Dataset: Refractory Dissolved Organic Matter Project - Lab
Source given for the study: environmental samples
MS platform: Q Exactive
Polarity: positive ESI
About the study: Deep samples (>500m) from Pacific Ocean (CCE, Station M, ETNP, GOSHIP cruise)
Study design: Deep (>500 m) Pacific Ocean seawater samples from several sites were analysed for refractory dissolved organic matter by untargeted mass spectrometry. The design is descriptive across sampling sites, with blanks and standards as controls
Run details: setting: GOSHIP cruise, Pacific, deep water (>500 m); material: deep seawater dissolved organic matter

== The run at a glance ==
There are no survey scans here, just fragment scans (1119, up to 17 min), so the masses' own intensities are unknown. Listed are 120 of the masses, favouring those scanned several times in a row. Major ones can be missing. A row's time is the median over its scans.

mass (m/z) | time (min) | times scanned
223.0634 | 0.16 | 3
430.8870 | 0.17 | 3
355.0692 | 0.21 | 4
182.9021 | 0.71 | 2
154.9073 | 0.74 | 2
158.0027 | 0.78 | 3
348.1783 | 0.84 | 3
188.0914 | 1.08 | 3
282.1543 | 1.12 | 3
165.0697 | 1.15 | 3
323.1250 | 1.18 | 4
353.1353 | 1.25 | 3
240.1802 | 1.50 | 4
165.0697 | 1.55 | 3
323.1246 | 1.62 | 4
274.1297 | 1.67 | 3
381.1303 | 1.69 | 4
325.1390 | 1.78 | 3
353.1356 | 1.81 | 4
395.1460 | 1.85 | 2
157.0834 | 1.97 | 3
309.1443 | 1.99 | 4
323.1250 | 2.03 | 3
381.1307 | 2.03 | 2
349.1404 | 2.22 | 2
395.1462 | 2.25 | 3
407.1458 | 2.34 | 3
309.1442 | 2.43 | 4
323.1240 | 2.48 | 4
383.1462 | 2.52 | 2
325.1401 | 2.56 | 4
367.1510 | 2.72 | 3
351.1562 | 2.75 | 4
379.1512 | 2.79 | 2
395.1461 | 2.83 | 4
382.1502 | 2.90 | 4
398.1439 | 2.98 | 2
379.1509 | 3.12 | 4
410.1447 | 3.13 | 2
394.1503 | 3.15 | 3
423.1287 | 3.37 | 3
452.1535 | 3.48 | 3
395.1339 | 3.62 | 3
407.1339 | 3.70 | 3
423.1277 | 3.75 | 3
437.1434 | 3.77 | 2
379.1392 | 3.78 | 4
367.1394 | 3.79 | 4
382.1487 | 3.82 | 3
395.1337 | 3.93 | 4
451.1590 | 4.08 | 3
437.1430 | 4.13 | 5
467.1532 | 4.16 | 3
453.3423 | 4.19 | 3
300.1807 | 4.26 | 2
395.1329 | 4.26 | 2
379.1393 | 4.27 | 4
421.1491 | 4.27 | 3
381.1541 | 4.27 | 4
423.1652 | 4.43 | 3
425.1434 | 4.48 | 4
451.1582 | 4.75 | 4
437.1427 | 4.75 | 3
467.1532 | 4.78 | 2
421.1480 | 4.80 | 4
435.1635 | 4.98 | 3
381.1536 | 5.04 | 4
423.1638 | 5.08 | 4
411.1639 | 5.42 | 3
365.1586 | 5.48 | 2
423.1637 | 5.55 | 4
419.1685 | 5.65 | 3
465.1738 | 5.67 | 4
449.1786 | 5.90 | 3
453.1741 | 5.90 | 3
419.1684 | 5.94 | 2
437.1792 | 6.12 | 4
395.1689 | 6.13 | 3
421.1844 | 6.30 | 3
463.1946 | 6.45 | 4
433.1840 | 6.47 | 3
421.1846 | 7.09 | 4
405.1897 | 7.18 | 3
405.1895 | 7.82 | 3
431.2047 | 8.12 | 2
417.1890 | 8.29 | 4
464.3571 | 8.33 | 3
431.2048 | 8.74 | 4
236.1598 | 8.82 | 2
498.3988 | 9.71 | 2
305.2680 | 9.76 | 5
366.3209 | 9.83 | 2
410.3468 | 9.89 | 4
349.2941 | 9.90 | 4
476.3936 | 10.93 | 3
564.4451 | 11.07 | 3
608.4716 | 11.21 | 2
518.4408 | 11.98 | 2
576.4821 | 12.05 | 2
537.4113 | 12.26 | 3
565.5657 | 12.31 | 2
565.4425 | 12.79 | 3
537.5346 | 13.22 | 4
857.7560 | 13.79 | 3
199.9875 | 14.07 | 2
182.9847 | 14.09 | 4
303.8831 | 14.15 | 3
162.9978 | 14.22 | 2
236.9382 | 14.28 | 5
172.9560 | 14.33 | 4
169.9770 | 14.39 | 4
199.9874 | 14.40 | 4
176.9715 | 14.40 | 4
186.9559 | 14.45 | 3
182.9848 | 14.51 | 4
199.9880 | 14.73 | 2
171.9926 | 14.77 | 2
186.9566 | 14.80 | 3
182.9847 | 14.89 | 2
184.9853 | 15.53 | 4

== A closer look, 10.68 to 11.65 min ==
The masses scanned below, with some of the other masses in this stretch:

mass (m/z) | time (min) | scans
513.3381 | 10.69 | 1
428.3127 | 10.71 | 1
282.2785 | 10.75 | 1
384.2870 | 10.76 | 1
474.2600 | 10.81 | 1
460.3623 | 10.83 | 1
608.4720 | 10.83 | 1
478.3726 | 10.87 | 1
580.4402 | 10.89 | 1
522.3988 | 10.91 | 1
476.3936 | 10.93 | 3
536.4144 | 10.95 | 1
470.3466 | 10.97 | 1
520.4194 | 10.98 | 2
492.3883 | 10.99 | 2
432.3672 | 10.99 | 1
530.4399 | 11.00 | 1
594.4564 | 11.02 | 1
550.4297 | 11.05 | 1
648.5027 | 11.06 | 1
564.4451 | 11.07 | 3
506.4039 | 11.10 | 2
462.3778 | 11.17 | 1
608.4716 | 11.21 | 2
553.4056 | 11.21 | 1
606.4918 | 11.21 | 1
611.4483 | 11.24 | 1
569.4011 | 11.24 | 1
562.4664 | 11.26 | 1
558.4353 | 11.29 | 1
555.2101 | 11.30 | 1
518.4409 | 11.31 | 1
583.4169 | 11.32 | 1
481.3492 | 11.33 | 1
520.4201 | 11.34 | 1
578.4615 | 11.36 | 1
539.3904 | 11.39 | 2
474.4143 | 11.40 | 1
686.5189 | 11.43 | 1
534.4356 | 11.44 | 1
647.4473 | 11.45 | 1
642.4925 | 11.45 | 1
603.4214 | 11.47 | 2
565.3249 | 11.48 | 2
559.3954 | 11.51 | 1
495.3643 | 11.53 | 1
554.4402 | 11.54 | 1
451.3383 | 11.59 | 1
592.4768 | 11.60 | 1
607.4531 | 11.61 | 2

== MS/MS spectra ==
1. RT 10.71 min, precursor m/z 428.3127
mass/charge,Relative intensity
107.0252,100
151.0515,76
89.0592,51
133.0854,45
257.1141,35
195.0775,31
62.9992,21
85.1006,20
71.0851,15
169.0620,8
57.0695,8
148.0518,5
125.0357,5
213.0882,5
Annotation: By mass alone: 133.0854 C6H13O3+, 89.0592 C4H9O2+, 85.1006 C6H13+, 71.0851 C5H11+, 57.0695 C4H9+.

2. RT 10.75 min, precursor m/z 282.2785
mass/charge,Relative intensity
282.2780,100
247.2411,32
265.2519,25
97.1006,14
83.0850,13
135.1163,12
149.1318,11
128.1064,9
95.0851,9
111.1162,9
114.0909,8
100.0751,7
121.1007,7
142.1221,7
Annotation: Tentatively the lipid FA 18:1 amide (C18H35NO, [M+H]+).
Peak formulas, by exact mass:
  83.0850 = C6H11+
  95.0851 = C7H11+
  97.1006 = C7H13+
  100.0751 = C5H10NO+
  111.1162 = C8H15+
  114.0909 = C6H12NO+
  121.1007 = C9H13+
  128.1064 = C7H14NO+
  135.1163 = C10H15+
  142.1221 = C8H16NO+
  149.1318 = C11H17+
  247.2411 = C18H31+ (loss of H2O + NH3)
  265.2519 = C18H33O+ (loss of NH3)
  282.2780 = C18H36NO+ (precursor)

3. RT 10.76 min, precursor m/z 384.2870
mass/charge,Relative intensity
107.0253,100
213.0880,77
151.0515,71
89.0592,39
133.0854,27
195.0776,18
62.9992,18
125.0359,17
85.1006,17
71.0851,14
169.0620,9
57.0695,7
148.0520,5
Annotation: By mass alone: 133.0854 C6H13O3+, 89.0592 C4H9O2+, 85.1006 C6H13+, 71.0851 C5H11+, 57.0695 C4H9+.

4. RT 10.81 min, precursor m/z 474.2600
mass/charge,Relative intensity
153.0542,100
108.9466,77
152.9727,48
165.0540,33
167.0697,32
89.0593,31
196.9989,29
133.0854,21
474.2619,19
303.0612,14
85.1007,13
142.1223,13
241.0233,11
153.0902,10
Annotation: By mass alone: 153.0542 C8H9O3+, 142.1223 C8H16NO+, 133.0854 C6H13O3+, 89.0593 C4H9O2+, 85.1007 C6H13+.

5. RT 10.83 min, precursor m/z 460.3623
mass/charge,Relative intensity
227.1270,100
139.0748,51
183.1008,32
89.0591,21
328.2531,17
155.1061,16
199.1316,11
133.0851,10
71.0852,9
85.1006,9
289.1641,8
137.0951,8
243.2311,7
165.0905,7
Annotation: Ion formula probably C25H50NO6+.
Peak formulas, by exact mass:
  71.0852 = C5H11+
  85.1006 = C6H13+
  137.0951 = C9H13O+
  139.0748 = C8H11O2+
  155.1061 = C9H15O2+
  165.0905 = C10H13O2+
  183.1008 = C10H15O3+
  199.1316 = C11H19O3+
  227.1270 = C12H19O4+
  243.2311 = C15H31O2+
  289.1641 = C14H25O6+

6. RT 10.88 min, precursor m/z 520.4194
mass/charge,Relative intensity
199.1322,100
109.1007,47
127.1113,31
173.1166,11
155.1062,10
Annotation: C28H58NO7+; most likely C28H54O7 as [M+NH4]+. No structure assigned.
Peak formulas, by exact mass:
  109.1007 = C8H13+
  127.1113 = C8H15O+
  155.1062 = C9H15O2+
  173.1166 = C9H17O3+
  199.1322 = C11H19O3+

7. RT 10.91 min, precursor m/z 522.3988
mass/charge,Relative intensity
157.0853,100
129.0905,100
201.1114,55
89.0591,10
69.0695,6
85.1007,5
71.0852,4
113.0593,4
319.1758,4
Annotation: Ion formula probably C27H56NO8+.
Peak formulas, by exact mass:
  69.0695 = C5H9+
  71.0852 = C5H11+
  85.1007 = C6H13+
  113.0593 = C6H9O2+
  129.0905 = C7H13O2+
  157.0853 = C8H13O3+
  201.1114 = C10H17O4+

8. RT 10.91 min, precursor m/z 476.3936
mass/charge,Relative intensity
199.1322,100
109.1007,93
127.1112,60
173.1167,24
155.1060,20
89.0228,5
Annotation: C26H54NO6+; most likely C26H50O6 as [M+NH4]+. No structure assigned.
Peak formulas, by exact mass:
  89.0228 = C3H5O3+
  109.1007 = C8H13+
  127.1112 = C8H15O+
  155.1060 = C9H15O2+
  173.1167 = C9H17O3+
  199.1322 = C11H19O3+

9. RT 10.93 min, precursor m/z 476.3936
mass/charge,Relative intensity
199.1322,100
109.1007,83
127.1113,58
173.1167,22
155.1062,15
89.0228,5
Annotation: Ion formula C26H54NO6+; adduct and structure open.
Peak formulas, by exact mass:
  89.0228 = C3H5O3+
  109.1007 = C8H13+
  127.1113 = C8H15O+
  155.1062 = C9H15O2+
  173.1167 = C9H17O3+
  199.1322 = C11H19O3+

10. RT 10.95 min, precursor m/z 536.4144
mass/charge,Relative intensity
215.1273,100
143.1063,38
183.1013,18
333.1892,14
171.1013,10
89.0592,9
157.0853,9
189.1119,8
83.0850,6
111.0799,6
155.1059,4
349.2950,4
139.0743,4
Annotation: Candidate ion formulas, none certain: C28H58NO8+ 0.74. If right, neutral C28H54O8, [M+NH4]+. Assuming C28H58NO8+: assigned product ions: 215.1273 C11H19O4+, 189.1119 C9H17O4+, 183.1013 C10H15O3+, 171.1013 C9H15O3+, 157.0853 C8H13O3+, 155.1059 C9H15O2+, 143.1063 C8H15O2+, 139.0743 C8H11O2+, 111.0799 C7H11O+, 83.0850 C6H11+.

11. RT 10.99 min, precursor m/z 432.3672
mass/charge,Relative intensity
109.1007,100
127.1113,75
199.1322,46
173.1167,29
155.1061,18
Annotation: Best formula C24H46O5 as [M+NH4]+; not identified further.
Peak formulas, by exact mass:
  109.1007 = C8H13+
  127.1113 = C8H15O+
  155.1061 = C9H15O2+
  173.1167 = C9H17O3+
  199.1322 = C11H19O3+

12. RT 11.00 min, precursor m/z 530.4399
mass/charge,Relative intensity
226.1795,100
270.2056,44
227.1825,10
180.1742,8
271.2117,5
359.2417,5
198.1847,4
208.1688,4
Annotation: Ion formula C30H60NO6+; adduct and structure open.
Peak formulas, by exact mass:
  180.1742 = C12H22N+
  198.1847 = C12H24NO+
  208.1688 = C13H22NO+
  226.1795 = C13H24NO2+
  270.2056 = C15H28NO3+
  359.2417 = C19H35O6+

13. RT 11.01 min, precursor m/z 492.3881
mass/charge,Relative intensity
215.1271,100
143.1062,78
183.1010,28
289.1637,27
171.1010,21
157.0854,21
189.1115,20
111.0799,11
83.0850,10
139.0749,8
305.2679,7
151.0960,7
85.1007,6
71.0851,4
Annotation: Candidate ion formulas, none certain: C26H54NO7+ 0.79. If right, neutral C26H50O7, [M+NH4]+. Assuming C26H54NO7+: assigned product ions: 305.2679 C17H37O4+, 215.1271 C11H19O4+, 189.1115 C9H17O4+, 183.1010 C10H15O3+, 171.1010 C9H15O3+, 157.0854 C8H13O3+, 151.0960 C6H15O4+, 143.1062 C8H15O2+, 139.0749 C8H11O2+, 111.0799 C7H11O+, 85.1007 C6H13+, 83.0850 C6H11+, 71.0851 C5H11+.

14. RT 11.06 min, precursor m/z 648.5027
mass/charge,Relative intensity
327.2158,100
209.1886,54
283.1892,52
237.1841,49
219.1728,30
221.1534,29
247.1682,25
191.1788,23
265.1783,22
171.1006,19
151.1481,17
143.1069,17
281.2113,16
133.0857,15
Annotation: Candidate ion formulas, none certain: C35H70NO9+ 0.72. Assuming C35H70NO9+: fragments: 327.2158 C18H31O5+, 283.1892 C16H27O4+, 265.1783 C16H25O3+, 247.1682 C16H23O2+, 237.1841 C15H25O2+, 221.1534 C14H21O2+, 219.1728 C15H23O+, 209.1886 C14H25O+, 191.1788 C14H23+, 171.1006 C9H15O3+, 151.1481 C11H19+, 143.1069 C8H15O2+.

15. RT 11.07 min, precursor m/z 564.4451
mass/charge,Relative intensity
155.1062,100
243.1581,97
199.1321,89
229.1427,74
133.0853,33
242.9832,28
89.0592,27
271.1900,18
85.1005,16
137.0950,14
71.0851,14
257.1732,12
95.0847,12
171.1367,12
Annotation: Ion formula probably C30H62NO8+. This spectrum alone may not be enough to confirm it.
Peak formulas, by exact mass:
  71.0851 = C5H11+
  85.1005 = C6H13+
  95.0847 = C7H11+
  137.0950 = C9H13O+
  155.1062 = C9H15O2+
  171.1367 = C10H19O2+
  199.1321 = C11H19O3+
  229.1427 = C12H21O4+
  243.1581 = C13H23O4+
  257.1732 = C14H25O4+
  271.1900 = C15H27O4+
Candidates for C30H58O8 [M+NH4]+, with the chance of each:
  0.19 bis(2,3-dihydroxypropyl) tetracosanedioate, O=C(CCCCCCCCCCCCCCCCCCCCCCC(=O)OCC(O)CO)OCC(O)CO
  0.81 not listed

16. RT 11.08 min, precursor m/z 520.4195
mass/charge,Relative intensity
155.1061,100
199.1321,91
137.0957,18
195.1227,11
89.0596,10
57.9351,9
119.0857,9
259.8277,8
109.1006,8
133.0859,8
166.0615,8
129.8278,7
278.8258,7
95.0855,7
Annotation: C28H58NO7+; most likely C28H54O7 as [M+NH4]+. No structure assigned. A better scan would help confirm this.
Peak formulas, by exact mass:
  95.0855 = C7H11+
  109.1006 = C8H13+
  119.0857 = C9H11+
  137.0957 = C9H13O+
  155.1061 = C9H15O2+
  195.1227 = C8H19O5+
  199.1321 = C11H19O3+

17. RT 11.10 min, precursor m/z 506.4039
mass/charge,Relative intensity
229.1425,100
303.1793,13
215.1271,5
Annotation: C27H56NO7+; most likely C27H52O7 as [M+NH4]+. No structure assigned.
Peak formulas, by exact mass:
  215.1271 = C11H19O4+
  229.1425 = C12H21O4+

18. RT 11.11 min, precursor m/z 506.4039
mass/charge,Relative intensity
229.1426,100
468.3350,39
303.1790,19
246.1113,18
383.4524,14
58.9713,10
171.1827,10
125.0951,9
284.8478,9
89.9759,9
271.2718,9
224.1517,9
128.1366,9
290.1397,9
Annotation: C27H56NO7+; most likely C27H52O7 as [M+NH4]+. No structure assigned. A better scan would help confirm this.
Peak formulas, by exact mass:
  125.0951 = C8H13O+
  229.1426 = C12H21O4+

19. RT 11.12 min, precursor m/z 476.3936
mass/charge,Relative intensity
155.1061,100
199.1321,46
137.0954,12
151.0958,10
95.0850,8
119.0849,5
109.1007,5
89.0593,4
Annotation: Ion formula probably C26H54NO6+. This spectrum alone may not be enough to confirm it.
Peak formulas, by exact mass:
  95.0850 = C7H11+
  109.1007 = C8H13+
  119.0849 = C9H11+
  137.0954 = C9H13O+
  151.0958 = C6H15O4+
  155.1061 = C9H15O2+
  199.1321 = C11H19O3+

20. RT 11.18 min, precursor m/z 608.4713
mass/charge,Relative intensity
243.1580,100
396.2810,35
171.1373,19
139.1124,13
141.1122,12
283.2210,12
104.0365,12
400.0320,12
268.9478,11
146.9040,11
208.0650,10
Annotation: By mass alone: 171.1373 C10H19O2+, 141.1122 C6H13N4+.

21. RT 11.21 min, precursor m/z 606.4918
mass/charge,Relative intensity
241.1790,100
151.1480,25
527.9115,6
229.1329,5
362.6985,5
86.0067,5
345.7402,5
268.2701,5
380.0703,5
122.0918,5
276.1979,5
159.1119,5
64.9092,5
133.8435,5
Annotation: By mass alone: 151.1480 C11H19+. Candidate ion formulas, none certain: C33H68NO8+ 0.19.

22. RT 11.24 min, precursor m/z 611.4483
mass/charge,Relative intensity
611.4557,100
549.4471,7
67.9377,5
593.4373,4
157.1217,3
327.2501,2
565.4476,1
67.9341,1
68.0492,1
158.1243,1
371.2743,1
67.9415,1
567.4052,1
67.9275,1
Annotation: Neutral losses: H2O to 593.4373. By mass alone: 157.1217 C9H17O2+, 68.0492 C4H6N+.

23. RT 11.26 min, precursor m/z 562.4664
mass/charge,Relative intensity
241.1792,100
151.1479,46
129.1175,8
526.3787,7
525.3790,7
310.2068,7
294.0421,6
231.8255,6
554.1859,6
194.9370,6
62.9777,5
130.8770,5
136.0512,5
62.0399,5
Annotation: C31H64NO7+; most likely C31H60O7 as [M+NH4]+. No structure assigned. A better scan would help confirm this.
Peak formulas, by exact mass:
  151.1479 = C11H19+
  241.1792 = C14H25O3+

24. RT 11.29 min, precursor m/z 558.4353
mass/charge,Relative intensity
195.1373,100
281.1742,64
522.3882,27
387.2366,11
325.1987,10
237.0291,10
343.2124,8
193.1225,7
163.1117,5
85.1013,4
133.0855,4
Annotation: Candidate ion formulas, none certain: C31H60NO7+ 0.78. Assuming C31H60NO7+: peaks explained: 387.2366 C20H35O7+, 281.1742 C16H25O4+, 195.1373 C12H19O2+, 193.1225 C12H17O2+, 163.1117 C11H15O+, 85.1013 C6H13+.

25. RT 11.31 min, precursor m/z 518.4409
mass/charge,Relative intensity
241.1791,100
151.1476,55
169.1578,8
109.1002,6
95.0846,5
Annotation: Ion formula probably C29H60NO6+.
Peak formulas, by exact mass:
  95.0846 = C7H11+
  109.1002 = C8H13+
  151.1476 = C11H19+
  169.1578 = C11H21O+
  241.1791 = C14H25O3+

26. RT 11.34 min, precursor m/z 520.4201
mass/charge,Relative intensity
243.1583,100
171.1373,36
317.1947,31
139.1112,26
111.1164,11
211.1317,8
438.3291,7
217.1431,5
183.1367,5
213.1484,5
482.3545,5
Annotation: Candidate ion formulas, none certain: C28H58NO7+ 0.64. If right, neutral C28H54O7, [M+NH4]+. Assuming C28H58NO7+: fragment formulas: 243.1583 C13H23O4+, 217.1431 C11H21O4+, 213.1484 C12H21O3+, 211.1317 C12H19O3+, 183.1367 C11H19O2+, 171.1373 C10H19O2+, 139.1112 C9H15O+, 111.1164 C8H15+.

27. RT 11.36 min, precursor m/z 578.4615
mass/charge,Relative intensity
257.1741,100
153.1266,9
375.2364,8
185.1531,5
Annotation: Candidate ion formulas, none certain: C31H64NO8+ 0.65. Assuming C31H64NO8+: assigned ions: 257.1741 C14H25O4+, 185.1531 C11H21O2+, 153.1266 C10H17O+.

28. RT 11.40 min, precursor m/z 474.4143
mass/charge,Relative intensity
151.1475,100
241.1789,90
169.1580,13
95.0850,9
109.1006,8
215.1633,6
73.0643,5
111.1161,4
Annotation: Formula only (level 4): C27H52O5, [M+NH4]+.
Peak formulas, by exact mass:
  73.0643 = C4H9O+
  95.0850 = C7H11+
  109.1006 = C8H13+
  111.1161 = C8H15+
  151.1475 = C11H19+
  169.1580 = C11H21O+
  215.1633 = C12H23O3+
  241.1789 = C14H25O3+

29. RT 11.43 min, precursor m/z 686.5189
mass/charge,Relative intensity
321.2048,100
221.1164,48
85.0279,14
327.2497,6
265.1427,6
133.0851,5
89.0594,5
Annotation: Candidate ion formulas, none certain: C38H72NO9+ 0.66. If right, neutral C38H71NO9, [M+H]+. Assuming C38H72NO9+: peaks explained: 321.2048 C19H29O4+, 265.1427 C15H21O4+, 221.1164 C13H17O3+, 85.0279 C4H5O2+.

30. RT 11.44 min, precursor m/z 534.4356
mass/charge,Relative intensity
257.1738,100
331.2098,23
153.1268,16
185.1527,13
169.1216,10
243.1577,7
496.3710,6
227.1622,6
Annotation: By mass alone: 169.1216 C10H17O2+, 153.1268 C10H17O+. Candidate ion formulas, none certain: C29H60NO7+ 0.47.

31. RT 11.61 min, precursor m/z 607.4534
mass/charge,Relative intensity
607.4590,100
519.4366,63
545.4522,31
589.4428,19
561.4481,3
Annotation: Neutral losses: H2O to 589.4428. Candidate ion formulas, none certain: C36H63O7+ 0.71. If right, neutral C36H62O7, [M+H]+. Assuming C36H63O7+: fragments: 589.4428 C36H61O6+, 561.4481 C35H61O5+, 545.4522 C35H61O4+, 519.4366 C33H59O4+.

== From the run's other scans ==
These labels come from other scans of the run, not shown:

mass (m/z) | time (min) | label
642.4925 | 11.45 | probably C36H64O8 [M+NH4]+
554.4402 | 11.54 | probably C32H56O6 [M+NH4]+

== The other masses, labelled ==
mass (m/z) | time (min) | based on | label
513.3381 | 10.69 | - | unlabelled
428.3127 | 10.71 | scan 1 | unlabelled
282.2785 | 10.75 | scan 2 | tentatively FA 18:1 amide, C18H35NO [M+H]+, usually a lab contaminant
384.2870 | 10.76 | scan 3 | unlabelled
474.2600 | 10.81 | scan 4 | unlabelled
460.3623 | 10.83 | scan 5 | tentatively C25H50NO6+
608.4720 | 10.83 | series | probably an ethoxylated polymer, one of a series 44.026 Da apart in neutral mass
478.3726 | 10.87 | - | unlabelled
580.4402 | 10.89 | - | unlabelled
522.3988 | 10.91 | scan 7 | tentatively C27H56NO8+
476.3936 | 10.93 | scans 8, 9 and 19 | probably C26H50O6 [M+NH4]+, in a PEG-type series, so probably a contaminant
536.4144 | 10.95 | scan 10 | unlabelled
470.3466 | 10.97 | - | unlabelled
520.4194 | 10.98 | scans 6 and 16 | probably C28H54O7 [M+NH4]+, in a PEG-type series, so probably a contaminant
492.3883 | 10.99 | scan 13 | unlabelled
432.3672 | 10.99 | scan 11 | probably C24H46O5 [M+NH4]+, in a PEG-type series, so probably a contaminant
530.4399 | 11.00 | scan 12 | C30H60NO6+
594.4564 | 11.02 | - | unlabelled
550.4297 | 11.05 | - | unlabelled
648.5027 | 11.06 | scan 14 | unlabelled
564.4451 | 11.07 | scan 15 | tentatively C30H62NO8+, in a PEG-type series, so probably a contaminant
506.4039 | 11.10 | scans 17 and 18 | probably C27H52O7 [M+NH4]+
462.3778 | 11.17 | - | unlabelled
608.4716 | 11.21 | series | probably an ethoxylated polymer, one of a series 44.026 Da apart in neutral mass
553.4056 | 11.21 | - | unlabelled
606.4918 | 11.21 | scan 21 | unlabelled
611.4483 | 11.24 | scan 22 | unlabelled
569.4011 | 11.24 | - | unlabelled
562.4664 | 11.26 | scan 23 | probably C31H60O7 [M+NH4]+
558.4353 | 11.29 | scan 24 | unlabelled
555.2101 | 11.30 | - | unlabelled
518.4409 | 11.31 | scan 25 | tentatively C29H60NO6+
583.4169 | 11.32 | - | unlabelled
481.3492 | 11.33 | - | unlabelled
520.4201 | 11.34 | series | probably an ethoxylated polymer, one of a series 44.026 Da apart in neutral mass
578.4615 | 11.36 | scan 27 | unlabelled
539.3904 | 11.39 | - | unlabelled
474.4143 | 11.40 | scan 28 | probably C27H52O5 [M+NH4]+
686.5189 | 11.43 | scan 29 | unlabelled
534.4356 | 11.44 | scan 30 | unlabelled
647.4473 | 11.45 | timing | probably [M+Na]+ of the molecule that gives 642.4925 (C36H64O8)
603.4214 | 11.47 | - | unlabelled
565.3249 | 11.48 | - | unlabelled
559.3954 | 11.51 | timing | probably [M+Na]+ of the molecule that gives 554.4402 (C32H56O6)
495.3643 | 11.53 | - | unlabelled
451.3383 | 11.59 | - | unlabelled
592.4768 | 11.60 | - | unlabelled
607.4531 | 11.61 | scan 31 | unlabelled

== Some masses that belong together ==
- At 11.45 min, 2 masses probably come from one molecule, C36H64O8: 642.4925 [M+NH4]+ and 647.4473 [M+Na]+.
- At 11.54 min, 2 masses probably come from one molecule, C32H56O6: 554.4402 [M+NH4]+ and 559.3954 [M+Na]+.